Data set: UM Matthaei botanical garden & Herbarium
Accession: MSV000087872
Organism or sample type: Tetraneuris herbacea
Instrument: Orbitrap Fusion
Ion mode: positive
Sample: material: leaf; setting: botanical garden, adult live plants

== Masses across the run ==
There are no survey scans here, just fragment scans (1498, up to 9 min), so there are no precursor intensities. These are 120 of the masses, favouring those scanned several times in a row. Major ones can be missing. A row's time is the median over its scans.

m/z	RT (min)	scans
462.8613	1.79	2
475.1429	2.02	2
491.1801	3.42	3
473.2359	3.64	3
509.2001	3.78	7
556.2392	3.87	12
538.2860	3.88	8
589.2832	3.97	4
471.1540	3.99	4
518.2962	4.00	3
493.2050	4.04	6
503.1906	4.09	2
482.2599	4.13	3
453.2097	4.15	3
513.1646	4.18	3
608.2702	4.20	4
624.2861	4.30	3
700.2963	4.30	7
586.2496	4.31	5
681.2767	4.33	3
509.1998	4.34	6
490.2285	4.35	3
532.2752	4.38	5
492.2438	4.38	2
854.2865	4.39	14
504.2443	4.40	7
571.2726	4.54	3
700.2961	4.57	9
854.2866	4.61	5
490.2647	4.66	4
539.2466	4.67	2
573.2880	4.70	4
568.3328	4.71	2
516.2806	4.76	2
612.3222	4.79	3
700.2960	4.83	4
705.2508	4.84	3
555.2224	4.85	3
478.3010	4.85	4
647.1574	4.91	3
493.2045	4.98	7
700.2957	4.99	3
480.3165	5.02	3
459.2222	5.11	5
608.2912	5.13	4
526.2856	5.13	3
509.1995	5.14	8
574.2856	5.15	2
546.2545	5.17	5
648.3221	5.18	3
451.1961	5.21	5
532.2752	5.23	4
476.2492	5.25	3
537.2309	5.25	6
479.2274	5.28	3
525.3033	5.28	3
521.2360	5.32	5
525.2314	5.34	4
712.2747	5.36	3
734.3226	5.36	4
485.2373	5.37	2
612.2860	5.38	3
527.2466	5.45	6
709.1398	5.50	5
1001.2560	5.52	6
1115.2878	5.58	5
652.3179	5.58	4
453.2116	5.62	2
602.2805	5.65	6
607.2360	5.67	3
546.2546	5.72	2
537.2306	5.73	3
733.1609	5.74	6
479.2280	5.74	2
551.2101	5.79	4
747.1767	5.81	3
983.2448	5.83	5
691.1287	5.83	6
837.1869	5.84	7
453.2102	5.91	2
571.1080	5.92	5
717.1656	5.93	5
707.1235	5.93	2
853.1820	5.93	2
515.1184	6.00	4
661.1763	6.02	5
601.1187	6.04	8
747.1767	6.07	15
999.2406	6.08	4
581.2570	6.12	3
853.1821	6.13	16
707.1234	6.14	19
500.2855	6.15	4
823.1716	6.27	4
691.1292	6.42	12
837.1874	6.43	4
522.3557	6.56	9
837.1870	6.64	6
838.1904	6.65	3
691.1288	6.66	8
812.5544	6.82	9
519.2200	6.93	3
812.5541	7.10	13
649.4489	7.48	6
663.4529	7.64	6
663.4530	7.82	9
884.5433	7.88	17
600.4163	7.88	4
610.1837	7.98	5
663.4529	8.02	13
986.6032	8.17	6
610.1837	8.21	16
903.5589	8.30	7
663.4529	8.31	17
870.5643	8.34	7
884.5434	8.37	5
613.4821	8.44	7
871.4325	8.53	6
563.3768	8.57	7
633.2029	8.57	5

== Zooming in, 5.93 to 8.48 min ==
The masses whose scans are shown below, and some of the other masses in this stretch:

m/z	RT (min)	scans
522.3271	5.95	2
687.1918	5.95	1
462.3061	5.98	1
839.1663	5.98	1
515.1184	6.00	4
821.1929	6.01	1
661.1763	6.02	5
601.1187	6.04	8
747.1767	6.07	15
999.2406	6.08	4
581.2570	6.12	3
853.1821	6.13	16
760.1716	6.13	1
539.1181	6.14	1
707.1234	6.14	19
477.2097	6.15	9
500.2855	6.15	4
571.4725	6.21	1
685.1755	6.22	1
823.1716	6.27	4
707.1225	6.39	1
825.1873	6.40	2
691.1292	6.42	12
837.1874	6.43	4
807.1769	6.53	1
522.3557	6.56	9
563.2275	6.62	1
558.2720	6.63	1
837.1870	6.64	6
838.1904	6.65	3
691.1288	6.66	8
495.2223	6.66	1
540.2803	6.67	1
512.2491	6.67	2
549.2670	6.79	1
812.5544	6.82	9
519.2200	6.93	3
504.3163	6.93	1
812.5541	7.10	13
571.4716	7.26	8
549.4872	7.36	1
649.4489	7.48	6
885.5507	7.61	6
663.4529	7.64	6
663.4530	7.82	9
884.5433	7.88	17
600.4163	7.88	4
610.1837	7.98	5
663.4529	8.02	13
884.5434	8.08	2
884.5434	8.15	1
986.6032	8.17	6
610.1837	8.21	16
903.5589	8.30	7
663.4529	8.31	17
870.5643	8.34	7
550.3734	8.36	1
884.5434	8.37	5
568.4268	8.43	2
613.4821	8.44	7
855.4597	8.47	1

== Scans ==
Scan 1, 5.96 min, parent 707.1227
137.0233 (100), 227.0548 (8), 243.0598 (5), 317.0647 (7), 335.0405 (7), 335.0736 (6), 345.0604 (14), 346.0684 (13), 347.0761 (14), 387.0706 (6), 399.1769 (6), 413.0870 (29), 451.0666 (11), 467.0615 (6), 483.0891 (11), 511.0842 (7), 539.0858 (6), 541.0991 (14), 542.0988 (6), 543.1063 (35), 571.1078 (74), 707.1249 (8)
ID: Formula candidates: C28H32ClO19+, score 0.14.

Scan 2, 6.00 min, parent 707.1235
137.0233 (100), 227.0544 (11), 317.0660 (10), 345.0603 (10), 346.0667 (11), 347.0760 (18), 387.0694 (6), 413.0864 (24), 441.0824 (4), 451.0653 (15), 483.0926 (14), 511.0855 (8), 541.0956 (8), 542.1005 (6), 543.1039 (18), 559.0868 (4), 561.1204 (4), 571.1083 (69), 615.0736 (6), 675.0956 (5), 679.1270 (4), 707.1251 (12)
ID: Formula candidates: C32H28NaO17+, score 0.20.

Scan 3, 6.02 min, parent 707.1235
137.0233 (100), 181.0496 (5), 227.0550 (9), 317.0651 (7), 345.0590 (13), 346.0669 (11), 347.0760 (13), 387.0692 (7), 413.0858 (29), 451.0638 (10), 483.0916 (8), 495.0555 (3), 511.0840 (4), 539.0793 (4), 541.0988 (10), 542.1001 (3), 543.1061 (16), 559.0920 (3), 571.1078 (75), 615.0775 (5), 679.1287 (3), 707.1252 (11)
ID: Formula candidates: C32H28NaO17+, score 0.11.

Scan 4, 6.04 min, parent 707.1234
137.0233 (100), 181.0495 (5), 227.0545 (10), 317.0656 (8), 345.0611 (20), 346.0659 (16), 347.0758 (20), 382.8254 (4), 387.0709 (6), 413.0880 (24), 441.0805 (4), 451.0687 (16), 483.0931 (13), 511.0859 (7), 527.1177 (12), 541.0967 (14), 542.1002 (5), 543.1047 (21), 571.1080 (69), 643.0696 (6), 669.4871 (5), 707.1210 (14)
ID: Formula candidates: C32H28NaO17+, score 0.19.

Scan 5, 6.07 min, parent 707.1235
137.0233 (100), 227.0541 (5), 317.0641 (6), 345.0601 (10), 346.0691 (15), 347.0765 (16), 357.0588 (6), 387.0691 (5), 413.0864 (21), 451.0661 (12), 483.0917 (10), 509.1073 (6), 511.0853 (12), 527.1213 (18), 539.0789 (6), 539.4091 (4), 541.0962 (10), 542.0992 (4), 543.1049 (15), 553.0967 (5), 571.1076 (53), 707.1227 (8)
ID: Formula candidates: C32H28NaO17+, score 0.11.

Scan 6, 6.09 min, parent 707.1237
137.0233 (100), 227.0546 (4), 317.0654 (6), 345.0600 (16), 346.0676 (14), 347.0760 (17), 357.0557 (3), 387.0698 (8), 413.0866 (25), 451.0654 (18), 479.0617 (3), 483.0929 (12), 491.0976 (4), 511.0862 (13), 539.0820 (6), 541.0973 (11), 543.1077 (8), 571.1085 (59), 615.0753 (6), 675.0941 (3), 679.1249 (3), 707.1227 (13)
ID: Formula candidates: C34H27O17+, score 0.75. Top candidate: [M+H]+ of C34H26O17. If C34H27O17+: peaks explained: 615.0753 C31H19O14+, 571.1085 C27H23O14+, 543.1077 C33H19O8+, 541.0973 C26H21O13+, 539.0820 C26H19O13+, 511.0862 C25H19O12+, 491.0976 C26H19O10+, 483.0929 C24H19O11+, 451.0654 C23H15O10+, 413.0866 C21H17O9+, 387.0698 C19H15O9+, 347.0760 C17H15O8+, 345.0600 C17H13O8+, 317.0654 C16H13O7+, 227.0546 C10H11O6+, 137.0233 C7H5O3+.

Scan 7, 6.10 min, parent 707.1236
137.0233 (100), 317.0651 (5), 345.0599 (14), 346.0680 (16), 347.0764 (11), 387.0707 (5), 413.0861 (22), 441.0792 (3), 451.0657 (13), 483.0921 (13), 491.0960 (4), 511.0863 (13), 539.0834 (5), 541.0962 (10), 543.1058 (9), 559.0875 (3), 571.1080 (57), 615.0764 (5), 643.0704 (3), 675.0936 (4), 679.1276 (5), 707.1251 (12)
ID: Formula candidates: C34H27O17+, score 0.77. Top candidate: [M+H]+ of C34H26O17. If C34H27O17+: assigned product ions: 679.1276 C33H27O16+, 615.0764 C31H19O14+, 571.1080 C27H23O14+, 543.1058 C33H19O8+, 541.0962 C26H21O13+, 539.0834 C26H19O13+, 511.0863 C25H19O12+, 491.0960 C26H19O10+, 483.0921 C24H19O11+, 451.0657 C23H15O10+, 413.0861 C21H17O9+, 387.0707 C19H15O9+, 347.0764 C17H15O8+, 345.0599 C17H13O8+, 317.0651 C16H13O7+, 137.0233 C7H5O3+.

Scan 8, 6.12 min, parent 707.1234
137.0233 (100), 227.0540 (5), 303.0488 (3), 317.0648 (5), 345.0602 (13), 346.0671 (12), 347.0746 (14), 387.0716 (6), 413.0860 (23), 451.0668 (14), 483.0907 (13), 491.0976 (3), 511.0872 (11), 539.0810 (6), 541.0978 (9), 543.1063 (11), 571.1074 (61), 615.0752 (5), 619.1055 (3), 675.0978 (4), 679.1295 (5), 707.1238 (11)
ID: Formula candidates: C32H28NaO17+, score 0.20.

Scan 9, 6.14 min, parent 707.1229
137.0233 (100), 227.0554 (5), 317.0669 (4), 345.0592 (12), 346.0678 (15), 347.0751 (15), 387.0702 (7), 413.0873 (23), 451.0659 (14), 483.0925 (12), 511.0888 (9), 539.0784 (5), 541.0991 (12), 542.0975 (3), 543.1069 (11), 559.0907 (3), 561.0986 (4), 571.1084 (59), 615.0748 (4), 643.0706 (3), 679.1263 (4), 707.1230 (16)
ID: Formula candidates: C34H27O17+, score 0.66; C27H32O20P+, score 0.17; C32H28NaO17+, score 0.09. Top candidate: [M+H]+ of C34H26O17. If C34H27O17+: assigned product ions: 615.0748 C31H19O14+, 571.1084 C27H23O14+, 543.1069 C33H19O8+, 541.0991 C26H21O13+, 511.0888 C25H19O12+, 483.0925 C24H19O11+, 451.0659 C23H15O10+, 413.0873 C21H17O9+, 387.0702 C19H15O9+, 347.0751 C17H15O8+, 345.0592 C17H13O8+, 227.0554 C10H11O6+, 137.0233 C7H5O3+.

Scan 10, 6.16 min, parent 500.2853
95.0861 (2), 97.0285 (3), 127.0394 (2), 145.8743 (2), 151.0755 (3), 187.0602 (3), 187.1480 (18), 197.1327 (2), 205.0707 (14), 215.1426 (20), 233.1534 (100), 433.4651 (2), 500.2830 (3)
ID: Ion C25H42NO9+, likely [M+NH4]+ of C25H38O9; structure open.
Peak formulas, by exact mass:
187.1480 C14H19+
205.0707 C8H13O6+
215.1426 C15H19O+
233.1534 C15H21O2+
500.2830 C25H42NO9+ precursor

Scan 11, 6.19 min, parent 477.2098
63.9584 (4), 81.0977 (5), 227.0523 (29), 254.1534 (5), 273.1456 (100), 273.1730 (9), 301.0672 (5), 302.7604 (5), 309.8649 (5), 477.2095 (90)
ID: Tentative composition C23H34NaO9+.
Peak formulas, by exact mass:
227.0523 C8H12NaO6+
273.1456 C15H22NaO3+
301.0672 C14H14NaO6+
477.2095 C23H34NaO9+ precursor

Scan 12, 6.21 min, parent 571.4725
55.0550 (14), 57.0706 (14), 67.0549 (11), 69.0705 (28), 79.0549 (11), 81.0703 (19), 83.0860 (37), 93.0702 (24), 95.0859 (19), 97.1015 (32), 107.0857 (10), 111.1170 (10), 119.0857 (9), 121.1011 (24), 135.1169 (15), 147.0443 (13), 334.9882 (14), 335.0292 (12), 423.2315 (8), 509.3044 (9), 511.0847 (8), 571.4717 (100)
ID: Tentative composition C37H63O4+.
Peak formulas, by exact mass:
55.0550 C4H7+
57.0706 C4H9+
67.0549 C5H7+
69.0705 C5H9+
79.0549 C6H7+
81.0703 C6H9+
83.0860 C6H11+
93.0702 C7H9+
95.0859 C7H11+
97.1015 C7H13+
107.0857 C8H11+
111.1170 C8H15+
119.0857 C9H11+
121.1011 C9H13+
135.1169 C10H15+
147.0443 C9H7O2+
571.4717 C37H63O4+ precursor

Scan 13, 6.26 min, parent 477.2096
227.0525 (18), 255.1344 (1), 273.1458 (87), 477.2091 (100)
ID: Ion C23H34NaO9+, likely [M+Na]+ of C23H34O9; structure open. Class: Prenol lipids.
Peak formulas, by exact mass:
227.0525 C8H12NaO6+
273.1458 C15H22NaO3+
477.2091 C23H34NaO9+ precursor

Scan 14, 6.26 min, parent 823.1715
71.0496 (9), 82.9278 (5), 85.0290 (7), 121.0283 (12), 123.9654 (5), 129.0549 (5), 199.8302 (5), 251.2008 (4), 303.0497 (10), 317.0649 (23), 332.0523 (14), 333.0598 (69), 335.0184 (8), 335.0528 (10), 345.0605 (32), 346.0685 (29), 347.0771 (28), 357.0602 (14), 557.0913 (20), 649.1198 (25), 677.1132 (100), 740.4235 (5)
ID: Tentative composition C39H35O20+.
Peak formulas, by exact mass:
71.0496 C4H7O+
85.0290 C4H5O2+
121.0283 C7H5O2+
129.0549 C6H9O3+
303.0497 C15H11O7+
317.0649 C16H13O7+
332.0523 C16H12O8+•
333.0598 C16H13O8+
345.0605 C17H13O8+
346.0685 C17H14O8+•
347.0771 C17H15O8+
357.0602 C18H13O8+
557.0913 C26H21O14+
649.1198 C32H25O15+
677.1132 C33H25O16+

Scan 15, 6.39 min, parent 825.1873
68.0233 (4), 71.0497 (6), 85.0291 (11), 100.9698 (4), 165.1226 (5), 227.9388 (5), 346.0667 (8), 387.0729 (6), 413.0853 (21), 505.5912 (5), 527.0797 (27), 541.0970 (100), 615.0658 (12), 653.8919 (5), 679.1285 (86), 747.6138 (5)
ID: Mass differences fit C6H10O4 to 679.1285. Low-mass fragments fit 85.0291 C4H5O2+, 71.0497 C4H7O+.

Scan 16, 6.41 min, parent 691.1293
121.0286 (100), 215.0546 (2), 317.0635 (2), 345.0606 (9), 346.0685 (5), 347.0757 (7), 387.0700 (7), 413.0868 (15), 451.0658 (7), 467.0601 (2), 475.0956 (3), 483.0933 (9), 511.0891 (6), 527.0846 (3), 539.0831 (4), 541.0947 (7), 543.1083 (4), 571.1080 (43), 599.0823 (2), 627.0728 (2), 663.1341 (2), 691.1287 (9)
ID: Tentative composition C34H27O16+.
Peak formulas, by exact mass:
121.0286 C7H5O2+
345.0606 C17H13O8+
347.0757 C17H15O8+
387.0700 C19H15O9+
413.0868 C21H17O9+
451.0658 C23H15O10+
483.0933 C24H19O11+
511.0891 C25H19O12+
541.0947 C33H17O8+
571.1080 C27H23O14+
691.1287 C34H27O16+ precursor

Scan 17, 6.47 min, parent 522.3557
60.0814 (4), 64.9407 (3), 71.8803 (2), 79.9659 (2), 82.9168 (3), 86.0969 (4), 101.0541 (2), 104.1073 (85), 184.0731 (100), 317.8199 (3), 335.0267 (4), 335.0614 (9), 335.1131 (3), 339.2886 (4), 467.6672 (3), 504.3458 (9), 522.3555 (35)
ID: Fragments are those of a lysophosphatidylcholine. Mass fits LPC 18:1, C26H52NO7P, as [M+H]+.
Peak formulas, by exact mass:
86.0969 C5H12N+
104.1073 C5H14NO+
184.0731 C5H15NO4P+
339.2886 C21H39O3+
504.3458 C26H51NO6P+
522.3555 C26H53NO7P+ precursor

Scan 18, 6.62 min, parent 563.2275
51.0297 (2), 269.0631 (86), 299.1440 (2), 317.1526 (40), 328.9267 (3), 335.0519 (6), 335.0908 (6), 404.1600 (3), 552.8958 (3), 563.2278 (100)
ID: Formula candidates: C30H36NaO9+, score 0.10.

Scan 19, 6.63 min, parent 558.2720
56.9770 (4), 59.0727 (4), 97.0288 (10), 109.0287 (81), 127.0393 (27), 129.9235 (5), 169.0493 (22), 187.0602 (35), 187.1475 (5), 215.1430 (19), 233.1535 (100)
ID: Low-mass fragments fit 127.0393 C6H7O3+, 109.0287 C6H5O2+, 97.0288 C5H5O2+. Formula candidates: C30H40NO9+, score 0.19; C27H44NO9S+, score 0.09.

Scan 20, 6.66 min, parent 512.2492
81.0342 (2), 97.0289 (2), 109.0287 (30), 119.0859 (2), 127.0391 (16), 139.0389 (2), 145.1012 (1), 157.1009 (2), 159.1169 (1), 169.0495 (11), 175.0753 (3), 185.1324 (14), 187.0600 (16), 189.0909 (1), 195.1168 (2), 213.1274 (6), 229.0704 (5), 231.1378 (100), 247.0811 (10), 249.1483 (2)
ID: Ion C25H38NO10+, likely [M+NH4]+ of C25H34O10; structure open. Class: Prenol lipids.
Peak formulas, by exact mass:
109.0287 C6H5O2+
127.0391 C6H7O3+
169.0495 C8H9O4+
185.1324 C14H17+
187.0600 C8H11O5+
213.1274 C15H17O+
229.0704 C10H13O6+
231.1378 C15H19O2+
247.0811 C10H15O7+

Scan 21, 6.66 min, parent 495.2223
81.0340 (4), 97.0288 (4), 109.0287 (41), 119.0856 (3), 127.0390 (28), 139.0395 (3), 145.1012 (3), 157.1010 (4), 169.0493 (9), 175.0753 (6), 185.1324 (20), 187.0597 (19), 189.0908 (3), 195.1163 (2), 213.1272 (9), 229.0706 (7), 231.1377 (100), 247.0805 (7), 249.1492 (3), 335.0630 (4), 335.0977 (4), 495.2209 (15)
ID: Ion formula C25H35O10+; adduct and structure open.
Peak formulas, by exact mass:
81.0340 C5H5O+
97.0288 C5H5O2+
109.0287 C6H5O2+
127.0390 C6H7O3+
169.0493 C8H9O4+
175.0753 C11H11O2+
185.1324 C14H17+
187.0597 C8H11O5+
213.1272 C15H17O+
229.0706 C10H13O6+
231.1377 C15H19O2+
247.0805 C10H15O7+
495.2209 C25H35O10+ precursor

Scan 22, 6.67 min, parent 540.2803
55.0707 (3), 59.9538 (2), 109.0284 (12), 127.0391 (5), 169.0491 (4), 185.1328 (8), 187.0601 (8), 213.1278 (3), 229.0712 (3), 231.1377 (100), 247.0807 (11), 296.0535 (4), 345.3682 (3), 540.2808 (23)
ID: Formula candidates: C27H42NO10+, score 0.79. If C27H42NO10+: assigned product ions: 247.0807 C10H15O7+, 231.1377 C15H19O2+, 187.0601 C8H11O5+, 185.1328 C14H17+, 127.0391 C6H7O3+, 109.0284 C6H5O2+.

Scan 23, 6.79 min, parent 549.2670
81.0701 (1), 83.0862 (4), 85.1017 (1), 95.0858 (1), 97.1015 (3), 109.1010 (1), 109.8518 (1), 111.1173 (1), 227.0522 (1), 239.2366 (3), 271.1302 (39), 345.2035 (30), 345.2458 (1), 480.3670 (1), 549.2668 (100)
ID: Tentative composition C27H42NaO10+.
Peak formulas, by exact mass:
83.0862 C6H11+
97.1015 C7H13+
239.2366 C16H31O+
271.1302 C15H20NaO3+
345.2035 C19H30NaO4+
549.2668 C27H42NaO10+ precursor

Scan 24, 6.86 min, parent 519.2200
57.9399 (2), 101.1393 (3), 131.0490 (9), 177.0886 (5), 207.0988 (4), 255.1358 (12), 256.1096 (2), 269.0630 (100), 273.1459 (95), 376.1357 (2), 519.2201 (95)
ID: Ion C25H36NaO10+, likely [M+Na]+ of C25H36O10; structure open.
Peak formulas, by exact mass:
131.0490 C9H7O+
177.0886 C9H14NaO2+
207.0988 C10H16NaO3+
255.1358 C15H20NaO2+
269.0630 C10H14NaO7+
273.1459 C15H22NaO3+
519.2201 C25H36NaO10+ precursor
Possible structures for C25H36O10 [M+Na]+ (probability):
0.21 C=C1CC2OC(=O)C(C)C2CC2C1CCC2(C)OC1OC(COC(C)=O)C(O)C(O)C1OC(C)=O
0.79 not listed

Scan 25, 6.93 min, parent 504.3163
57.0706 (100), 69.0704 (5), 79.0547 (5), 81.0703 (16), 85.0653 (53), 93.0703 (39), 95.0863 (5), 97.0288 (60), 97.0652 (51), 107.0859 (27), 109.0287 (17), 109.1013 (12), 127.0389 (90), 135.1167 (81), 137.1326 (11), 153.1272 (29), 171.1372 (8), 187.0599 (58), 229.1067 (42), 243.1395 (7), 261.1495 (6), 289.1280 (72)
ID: Tentative composition C25H46NO9+.
Peak formulas, by exact mass:
57.0706 C4H9+
69.0704 C5H9+
79.0547 C6H7+
81.0703 C6H9+
85.0653 C5H9O+
93.0703 C7H9+
95.0863 C7H11+
97.0288 C5H5O2+
97.0652 C6H9O+
107.0859 C8H11+
109.0287 C6H5O2+
109.1013 C8H13+
127.0389 C6H7O3+
135.1167 C10H15+
137.1326 C10H17+
153.1272 C10H17O+
171.1372 C10H19O2+
187.0599 C8H11O5+
229.1067 C11H17O5+
243.1395 C16H19O2+
261.1495 C16H21O3+
289.1280 C13H21O7+
Possible structures for C25H42O9 [M+NH4]+ (probability):
0.14 C=CC(C)(CCC=C(C)CCCC(C)CO)OC1OC(COC(C)=O)C(O)C(O)C1OC(C)=O
0.86 not listed

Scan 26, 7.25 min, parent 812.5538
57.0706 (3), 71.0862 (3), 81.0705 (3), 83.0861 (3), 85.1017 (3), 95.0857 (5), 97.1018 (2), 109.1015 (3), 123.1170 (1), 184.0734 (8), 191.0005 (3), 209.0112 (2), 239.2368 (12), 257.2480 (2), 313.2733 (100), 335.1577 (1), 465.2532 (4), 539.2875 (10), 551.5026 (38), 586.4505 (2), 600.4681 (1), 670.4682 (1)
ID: The fragments point to sulfoquinovosyldiacylglycerol: SQDG 16:0_16:0, C41H78O12S, [M+NH4]+.
Peak formulas, by exact mass:
95.0857 C7H11+
239.2368 C16H31O+
313.2733 C19H37O3+
539.2875 C25H47O10S+
551.5026 C35H67O4+

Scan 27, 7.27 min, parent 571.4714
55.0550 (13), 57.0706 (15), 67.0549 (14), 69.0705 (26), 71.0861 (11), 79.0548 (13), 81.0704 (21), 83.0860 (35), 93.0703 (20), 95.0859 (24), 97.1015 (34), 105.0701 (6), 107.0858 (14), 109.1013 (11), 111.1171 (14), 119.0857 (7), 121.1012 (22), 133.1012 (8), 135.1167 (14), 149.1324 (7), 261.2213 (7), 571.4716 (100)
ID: Ion formula C37H63O4+; adduct and structure open. Class: Glycerolipids.
Peak formulas, by exact mass:
55.0550 C4H7+
57.0706 C4H9+
67.0549 C5H7+
69.0705 C5H9+
71.0861 C5H11+
79.0548 C6H7+
81.0704 C6H9+
83.0860 C6H11+
93.0703 C7H9+
95.0859 C7H11+
97.1015 C7H13+
105.0701 C8H9+
107.0858 C8H11+
109.1013 C8H13+
111.1171 C8H15+
119.0857 C9H11+
121.1012 C9H13+
133.1012 C10H13+
135.1167 C10H15+
149.1324 C11H17+
261.2213 C18H29O+
571.4716 C37H63O4+ precursor

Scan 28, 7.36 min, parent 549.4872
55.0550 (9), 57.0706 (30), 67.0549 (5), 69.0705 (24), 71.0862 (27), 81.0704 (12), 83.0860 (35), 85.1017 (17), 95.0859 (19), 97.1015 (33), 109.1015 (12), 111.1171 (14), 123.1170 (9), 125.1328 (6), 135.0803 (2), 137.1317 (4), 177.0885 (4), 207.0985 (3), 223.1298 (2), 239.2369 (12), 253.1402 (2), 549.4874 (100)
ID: Ion formula C35H65O4+; adduct and structure open.
Peak formulas, by exact mass:
55.0550 C4H7+
57.0706 C4H9+
67.0549 C5H7+
69.0705 C5H9+
71.0862 C5H11+
81.0704 C6H9+
83.0860 C6H11+
85.1017 C6H13+
95.0859 C7H11+
97.1015 C7H13+
109.1015 C8H13+
111.1171 C8H15+
123.1170 C9H15+
125.1328 C9H17+
135.0803 C9H11O+
137.1317 C10H17+
239.2369 C16H31O+
549.4874 C35H65O4+ precursor

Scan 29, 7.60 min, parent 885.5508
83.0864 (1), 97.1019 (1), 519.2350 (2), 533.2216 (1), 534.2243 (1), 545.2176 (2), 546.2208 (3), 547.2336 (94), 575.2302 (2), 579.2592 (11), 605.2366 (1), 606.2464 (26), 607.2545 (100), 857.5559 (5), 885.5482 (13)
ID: Tentatively Pheophytin-b, C=Cc1c(C)c2cc3nc(c4c5[nH]c(cc6nc(cc1[nH]2)C(C=O)=C6CC)c(C)c5C(=O)C4C(=O)OC)C(CCC(=O)OCC=C(C)CCCC(C)CCCC(C)CCCC(C)C)C3C or a related isomer (C55H72N4O6, [M+H]+). Class: Tetrapyrroles and derivatives.
Peak formulas, by exact mass:
547.2336 C33H31N4O4+
579.2592 C34H35N4O5+
606.2464 C35H34N4O6+•
607.2545 C35H35N4O6+
857.5559 C54H73N4O5+
885.5482 C55H73N4O6+ precursor

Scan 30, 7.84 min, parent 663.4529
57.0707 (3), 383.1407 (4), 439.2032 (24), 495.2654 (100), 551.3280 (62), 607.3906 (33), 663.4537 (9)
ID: Level 2: Tris(2,4-di-tert-butylphenyl)phosphate | C42H63O4P | [M+H]+ | CC(C)(C)c1ccc(OP(=O)(Oc2ccc(C(C)(C)C)cc2C(C)(C)C)Oc2ccc(C(C)(C)C)cc2C(C)(C)C)c(C(C)(C)C)c1 No standard was run, so an isomer is possible. (Organic acids and derivatives > Organic phosphoric acids and derivatives).
Peak formulas, by exact mass:
383.1407 C22H24O4P+
439.2032 C26H32O4P+
495.2654 C30H40O4P+
551.3280 C34H48O4P+
607.3906 C38H56O4P+
663.4537 C42H64O4P+ precursor

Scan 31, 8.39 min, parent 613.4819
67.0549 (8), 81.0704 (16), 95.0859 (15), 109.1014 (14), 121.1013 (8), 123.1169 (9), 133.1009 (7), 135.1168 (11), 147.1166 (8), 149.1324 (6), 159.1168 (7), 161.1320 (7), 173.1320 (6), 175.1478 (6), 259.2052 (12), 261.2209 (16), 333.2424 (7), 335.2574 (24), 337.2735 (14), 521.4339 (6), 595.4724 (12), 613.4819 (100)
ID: Ion formula C39H65O5+; adduct and structure open. Class: Glycerolipids.
Peak formulas, by exact mass:
67.0549 C5H7+
81.0704 C6H9+
95.0859 C7H11+
109.1014 C8H13+
121.1013 C9H13+
123.1169 C9H15+
133.1009 C10H13+
135.1168 C10H15+
147.1166 C11H15+
149.1324 C11H17+
159.1168 C12H15+
161.1320 C12H17+
173.1320 C13H17+
175.1478 C13H19+
259.2052 C18H27O+
261.2209 C18H29O+
333.2424 C21H33O3+
335.2574 C21H35O3+
337.2735 C21H37O3+
521.4339 C36H57O2+
595.4724 C39H63O4+
613.4819 C39H65O5+ precursor

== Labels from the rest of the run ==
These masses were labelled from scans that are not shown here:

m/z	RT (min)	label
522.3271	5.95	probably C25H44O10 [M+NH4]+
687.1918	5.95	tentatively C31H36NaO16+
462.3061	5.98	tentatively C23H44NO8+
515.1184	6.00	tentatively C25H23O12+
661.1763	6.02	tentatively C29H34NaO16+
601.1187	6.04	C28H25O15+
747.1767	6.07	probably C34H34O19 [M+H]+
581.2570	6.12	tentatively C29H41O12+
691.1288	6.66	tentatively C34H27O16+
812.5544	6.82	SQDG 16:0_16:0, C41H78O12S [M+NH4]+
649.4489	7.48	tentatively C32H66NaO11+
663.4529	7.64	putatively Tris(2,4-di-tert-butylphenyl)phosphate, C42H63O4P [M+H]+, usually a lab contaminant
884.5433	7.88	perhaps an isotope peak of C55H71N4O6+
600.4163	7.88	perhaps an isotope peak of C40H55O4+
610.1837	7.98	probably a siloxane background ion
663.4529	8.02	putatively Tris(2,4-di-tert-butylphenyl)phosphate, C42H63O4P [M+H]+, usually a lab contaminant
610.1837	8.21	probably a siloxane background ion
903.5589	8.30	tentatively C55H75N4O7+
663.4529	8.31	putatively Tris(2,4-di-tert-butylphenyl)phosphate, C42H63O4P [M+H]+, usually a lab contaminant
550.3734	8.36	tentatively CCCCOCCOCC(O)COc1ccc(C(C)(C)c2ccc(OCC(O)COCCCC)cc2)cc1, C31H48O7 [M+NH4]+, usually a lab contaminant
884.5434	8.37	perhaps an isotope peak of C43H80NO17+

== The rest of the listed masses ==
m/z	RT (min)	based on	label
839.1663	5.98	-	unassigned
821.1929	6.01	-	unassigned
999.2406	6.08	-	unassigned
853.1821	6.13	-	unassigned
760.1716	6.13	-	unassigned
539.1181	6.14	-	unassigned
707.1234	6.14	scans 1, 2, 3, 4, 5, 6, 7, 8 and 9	unassigned
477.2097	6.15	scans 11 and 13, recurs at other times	probably C23H34O9 [M+Na]+ (perhaps background, or a peak's tail)
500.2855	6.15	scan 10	probably C25H38O9 [M+NH4]+
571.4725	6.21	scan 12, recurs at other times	tentatively C37H63O4+ (perhaps background, or a peak's tail)
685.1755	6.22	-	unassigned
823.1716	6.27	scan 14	tentatively C39H35O20+
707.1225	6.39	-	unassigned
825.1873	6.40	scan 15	unassigned
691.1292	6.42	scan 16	tentatively C34H27O16+
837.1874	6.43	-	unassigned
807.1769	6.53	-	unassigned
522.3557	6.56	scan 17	LPC 18:1, C26H52NO7P [M+H]+
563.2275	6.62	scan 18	unassigned
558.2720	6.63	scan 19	unassigned
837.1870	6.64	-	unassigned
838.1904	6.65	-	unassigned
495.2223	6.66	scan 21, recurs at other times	C25H35O10+ (perhaps background, or a peak's tail)
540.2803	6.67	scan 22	unassigned
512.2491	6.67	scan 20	probably C25H34O10 [M+NH4]+
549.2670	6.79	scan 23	tentatively C27H42NaO10+
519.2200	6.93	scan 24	probably C25H36O10 [M+Na]+
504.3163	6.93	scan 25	tentatively C25H46NO9+
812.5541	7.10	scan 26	SQDG 16:0_16:0, C41H78O12S [M+NH4]+
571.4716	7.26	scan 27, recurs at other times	C37H63O4+ (perhaps background, or a peak's tail)
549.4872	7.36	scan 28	C35H65O4+
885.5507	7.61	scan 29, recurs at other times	tentatively Pheophytin-b or an isomer, C55H72N4O6 [M+H]+ (perhaps background, or a peak's tail)
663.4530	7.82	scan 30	putatively Tris(2,4-di-tert-butylphenyl)phosphate, C42H63O4P [M+H]+, usually a lab contaminant
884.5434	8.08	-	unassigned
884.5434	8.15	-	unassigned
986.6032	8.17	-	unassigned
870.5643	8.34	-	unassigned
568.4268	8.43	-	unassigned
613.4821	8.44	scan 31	C39H65O5+
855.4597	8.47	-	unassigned